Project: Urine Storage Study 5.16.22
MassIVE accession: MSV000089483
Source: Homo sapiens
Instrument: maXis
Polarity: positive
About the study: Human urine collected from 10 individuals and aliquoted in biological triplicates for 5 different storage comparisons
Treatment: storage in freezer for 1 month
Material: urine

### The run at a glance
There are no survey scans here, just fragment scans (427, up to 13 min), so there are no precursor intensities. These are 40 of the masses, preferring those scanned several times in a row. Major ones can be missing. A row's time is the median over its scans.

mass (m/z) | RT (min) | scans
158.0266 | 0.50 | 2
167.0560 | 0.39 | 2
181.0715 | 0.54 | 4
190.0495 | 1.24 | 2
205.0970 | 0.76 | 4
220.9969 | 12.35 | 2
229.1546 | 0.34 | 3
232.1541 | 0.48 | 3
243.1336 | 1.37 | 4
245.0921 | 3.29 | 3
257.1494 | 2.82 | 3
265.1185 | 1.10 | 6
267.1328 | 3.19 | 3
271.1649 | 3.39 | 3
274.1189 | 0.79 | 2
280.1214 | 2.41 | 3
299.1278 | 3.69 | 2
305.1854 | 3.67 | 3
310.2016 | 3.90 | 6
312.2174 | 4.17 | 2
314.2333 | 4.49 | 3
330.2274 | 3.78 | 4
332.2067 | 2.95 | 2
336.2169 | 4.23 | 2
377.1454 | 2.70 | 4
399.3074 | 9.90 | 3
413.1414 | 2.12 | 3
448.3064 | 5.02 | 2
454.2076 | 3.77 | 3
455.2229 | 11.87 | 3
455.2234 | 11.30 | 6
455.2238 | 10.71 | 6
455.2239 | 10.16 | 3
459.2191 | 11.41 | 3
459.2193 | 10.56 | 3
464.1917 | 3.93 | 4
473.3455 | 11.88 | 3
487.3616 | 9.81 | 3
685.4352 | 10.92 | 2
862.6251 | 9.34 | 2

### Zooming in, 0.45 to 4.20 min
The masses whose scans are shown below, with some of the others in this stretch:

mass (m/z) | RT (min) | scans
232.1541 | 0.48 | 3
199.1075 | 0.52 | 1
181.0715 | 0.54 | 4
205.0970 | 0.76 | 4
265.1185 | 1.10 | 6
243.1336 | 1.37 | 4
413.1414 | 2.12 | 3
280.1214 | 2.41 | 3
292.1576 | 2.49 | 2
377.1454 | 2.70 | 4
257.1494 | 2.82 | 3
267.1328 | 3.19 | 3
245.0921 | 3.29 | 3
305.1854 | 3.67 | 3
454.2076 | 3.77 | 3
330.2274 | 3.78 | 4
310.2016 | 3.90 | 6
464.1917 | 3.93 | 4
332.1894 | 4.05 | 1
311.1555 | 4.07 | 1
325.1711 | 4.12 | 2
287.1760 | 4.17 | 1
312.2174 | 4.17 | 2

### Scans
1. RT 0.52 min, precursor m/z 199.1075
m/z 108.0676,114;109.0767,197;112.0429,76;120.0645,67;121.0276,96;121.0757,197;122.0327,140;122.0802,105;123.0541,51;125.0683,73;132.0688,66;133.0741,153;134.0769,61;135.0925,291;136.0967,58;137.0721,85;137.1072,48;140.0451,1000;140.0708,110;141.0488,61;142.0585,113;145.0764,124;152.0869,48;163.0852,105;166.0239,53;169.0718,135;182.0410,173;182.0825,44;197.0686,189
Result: The ion is C9H15N2O3+. This scan alone may not settle the call. Much of the strong signal is not assigned to this ion.

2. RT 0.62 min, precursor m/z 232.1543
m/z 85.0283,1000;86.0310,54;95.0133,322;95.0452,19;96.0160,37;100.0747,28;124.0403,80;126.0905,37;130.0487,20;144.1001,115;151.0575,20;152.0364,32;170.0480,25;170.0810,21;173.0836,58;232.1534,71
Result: The ion is C11H22NO4+. This scan alone may not settle the call.
Fragment ions: 232.1534 C11H22NO4+ precursor; 95.0133 C5H3O2+; 85.0283 C4H5O2+

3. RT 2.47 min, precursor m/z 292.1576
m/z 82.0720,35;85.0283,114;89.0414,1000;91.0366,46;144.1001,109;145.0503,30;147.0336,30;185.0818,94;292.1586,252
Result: Ion formula probably C13H26NO4S+. This scan alone may not settle the call.
Fragment ions: 292.1586 C13H26NO4S+ precursor; 89.0414 C4H9S+; 85.0283 C4H5O2+

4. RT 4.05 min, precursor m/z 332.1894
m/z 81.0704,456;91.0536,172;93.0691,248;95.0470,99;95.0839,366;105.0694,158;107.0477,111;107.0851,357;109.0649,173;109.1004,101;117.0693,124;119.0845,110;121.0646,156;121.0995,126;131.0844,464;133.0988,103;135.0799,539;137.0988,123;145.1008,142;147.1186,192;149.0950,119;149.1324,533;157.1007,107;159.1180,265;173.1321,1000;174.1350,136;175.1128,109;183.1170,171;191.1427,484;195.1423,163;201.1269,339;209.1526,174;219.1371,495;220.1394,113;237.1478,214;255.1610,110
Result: The ion is C16H30NO4S+.
Fragment ions: 237.1478 C14H21O3+; 219.1371 C14H19O2+; 209.1526 C13H21O2+; 201.1269 C14H17O+; 191.1427 C13H19O+; 183.1170 C14H15+; 173.1321 C13H17+; 157.1007 C12H13+; 149.1324 C11H17+; 149.0950 C10H13O+; 145.1008 C11H13+; 135.0799 C9H11O+; 131.0844 C10H11+; 121.0646 C8H9O+; 119.0845 C9H11+; 117.0693 C9H9+; 109.1004 C8H13+; 109.0649 C7H9O+; 107.0851 C8H11+; 105.0694 C8H9+; 93.0691 C7H9+; 91.0536 C7H7+; 81.0704 C6H9+

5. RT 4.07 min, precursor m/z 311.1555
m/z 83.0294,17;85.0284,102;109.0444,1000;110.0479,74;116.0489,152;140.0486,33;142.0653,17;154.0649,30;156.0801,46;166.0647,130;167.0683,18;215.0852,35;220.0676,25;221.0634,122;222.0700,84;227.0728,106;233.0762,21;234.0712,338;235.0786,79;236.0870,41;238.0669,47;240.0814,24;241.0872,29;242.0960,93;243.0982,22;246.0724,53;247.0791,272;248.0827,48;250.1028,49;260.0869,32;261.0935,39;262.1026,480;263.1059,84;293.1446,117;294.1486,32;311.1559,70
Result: Tentative: N-desmethyl-citalopram (C19H19FN2O, [M+H]+), CNCCCC1(c2ccc(F)cc2)OCc2cc(C#N)ccc21, or a close isomer.
Fragment ions: 311.1559 C19H20FN2O+ precursor; 293.1446 C19H18FN2+ (loss of H2O); 262.1026 C18H13FN+; 250.1028 C17H13FN+ (loss of C2H7NO); 247.0791 C17H10FN+•; 240.0814 C15H11FNO+ (loss of C4H9N); 238.0669 C15H9FNO+ (loss of C4H11N); 236.0870 C16H11FN+ (loss of C3H9NO); 234.0712 C16H9FN+; 233.0762 C17H10F+; 227.0728 C14H10FNO+•; 221.0634 C15H8FN+•; 215.0852 C17H11+; 166.0647 C12H8N+; 156.0801 C11H10N+; 154.0649 C11H8N+; 140.0486 C10H6N+; 116.0489 C8H6N+; 109.0444 C7H6F+

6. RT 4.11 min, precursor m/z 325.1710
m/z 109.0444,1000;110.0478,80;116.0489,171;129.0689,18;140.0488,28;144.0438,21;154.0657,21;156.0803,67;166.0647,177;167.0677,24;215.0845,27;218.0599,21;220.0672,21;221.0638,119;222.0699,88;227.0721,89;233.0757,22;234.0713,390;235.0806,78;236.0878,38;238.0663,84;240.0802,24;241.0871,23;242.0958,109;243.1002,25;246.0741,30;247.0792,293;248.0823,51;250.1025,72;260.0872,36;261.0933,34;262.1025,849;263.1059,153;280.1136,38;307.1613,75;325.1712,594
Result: Level 2: Citalopram | C20H21FN2O | [M+H]+ | CN(C)CCCC1(c2ccc(F)cc2)OCc2cc(C#N)ccc21.
Fragment ions: 325.1712 C20H22FN2O+ precursor; 262.1025 C18H13FN+; 250.1025 C17H13FN+ (loss of C3H9NO); 247.0792 C17H10FN+•; 238.0663 C15H9FNO+ (piece *C1(c2ccc(F)cc2)OCc2cc(C#N)ccc21); 233.0757 C17H10F+; 221.0638 C15H8FN+•; 215.0845 C17H11+; 166.0647 C12H8N+; 156.0803 C11H10N+; 144.0438 C9H6NO+; 140.0488 C10H6N+; 129.0689 C10H9+; 116.0489 C8H6N+; 109.0444 C7H6F+ fluorobenzyl

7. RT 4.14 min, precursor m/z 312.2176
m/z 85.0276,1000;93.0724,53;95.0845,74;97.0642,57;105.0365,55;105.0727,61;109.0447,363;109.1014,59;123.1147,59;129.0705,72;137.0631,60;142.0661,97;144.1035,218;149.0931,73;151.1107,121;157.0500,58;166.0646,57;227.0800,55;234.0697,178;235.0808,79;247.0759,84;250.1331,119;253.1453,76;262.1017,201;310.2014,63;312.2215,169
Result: The ion is C17H30NO4+. Likely class: Fatty Acyls.
Fragment ions: 157.0500 C7H9O4+; 151.1107 C10H15O+; 129.0705 C10H9+; 109.1014 C8H13+; 97.0642 C6H9O+; 95.0845 C7H11+; 85.0276 C4H5O2+

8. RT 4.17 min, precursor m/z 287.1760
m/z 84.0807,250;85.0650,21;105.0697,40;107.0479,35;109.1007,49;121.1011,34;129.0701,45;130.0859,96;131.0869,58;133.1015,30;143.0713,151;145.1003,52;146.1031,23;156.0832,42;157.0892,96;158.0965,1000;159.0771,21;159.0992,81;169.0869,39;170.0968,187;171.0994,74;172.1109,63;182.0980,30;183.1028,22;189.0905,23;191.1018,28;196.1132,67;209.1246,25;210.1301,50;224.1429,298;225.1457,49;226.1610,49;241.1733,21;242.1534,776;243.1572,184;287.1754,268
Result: The ion is C17H23N2O2+. Likely class: Carboxylic acids and derivatives.
Fragment ions: 287.1754 C17H23N2O2+ precursor; 242.1534 C16H20NO+ (loss of CH3NO); 224.1429 C16H18N+ (loss of CH5NO2); 172.1109 C12H14N+; 170.0968 C12H12N+; 158.0965 C11H12N+; 145.1003 C11H13+; 130.0859 C6H12NO2+; 129.0701 C10H9+; 109.1007 C8H13+; 84.0807 C5H10N+

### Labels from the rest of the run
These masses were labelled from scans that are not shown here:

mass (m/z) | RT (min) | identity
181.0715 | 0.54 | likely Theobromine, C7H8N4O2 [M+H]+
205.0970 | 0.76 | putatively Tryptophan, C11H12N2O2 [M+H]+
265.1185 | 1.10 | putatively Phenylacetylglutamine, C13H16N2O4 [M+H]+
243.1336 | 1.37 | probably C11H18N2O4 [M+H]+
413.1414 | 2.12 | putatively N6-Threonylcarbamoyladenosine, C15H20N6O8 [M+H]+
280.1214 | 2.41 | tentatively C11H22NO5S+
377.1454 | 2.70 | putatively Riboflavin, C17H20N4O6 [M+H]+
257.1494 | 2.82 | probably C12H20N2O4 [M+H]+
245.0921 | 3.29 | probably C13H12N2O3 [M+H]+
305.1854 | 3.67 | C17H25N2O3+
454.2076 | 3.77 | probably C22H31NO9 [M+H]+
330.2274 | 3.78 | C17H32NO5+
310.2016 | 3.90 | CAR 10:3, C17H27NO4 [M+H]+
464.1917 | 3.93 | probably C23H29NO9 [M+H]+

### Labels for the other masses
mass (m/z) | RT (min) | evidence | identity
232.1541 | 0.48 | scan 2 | probably C11H22NO4+
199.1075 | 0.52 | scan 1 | probably C9H15N2O3+ (the spectrum may be mixed)
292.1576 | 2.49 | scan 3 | tentatively C13H26NO4S+
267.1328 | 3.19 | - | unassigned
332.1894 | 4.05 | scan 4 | C16H30NO4S+
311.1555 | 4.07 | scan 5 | tentatively N-desmethyl-citalopram or an isomer, C19H19FN2O [M+H]+
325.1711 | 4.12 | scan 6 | putatively Citalopram, C20H21FN2O [M+H]+
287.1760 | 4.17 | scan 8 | C17H23N2O2+
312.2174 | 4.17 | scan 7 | C17H30NO4+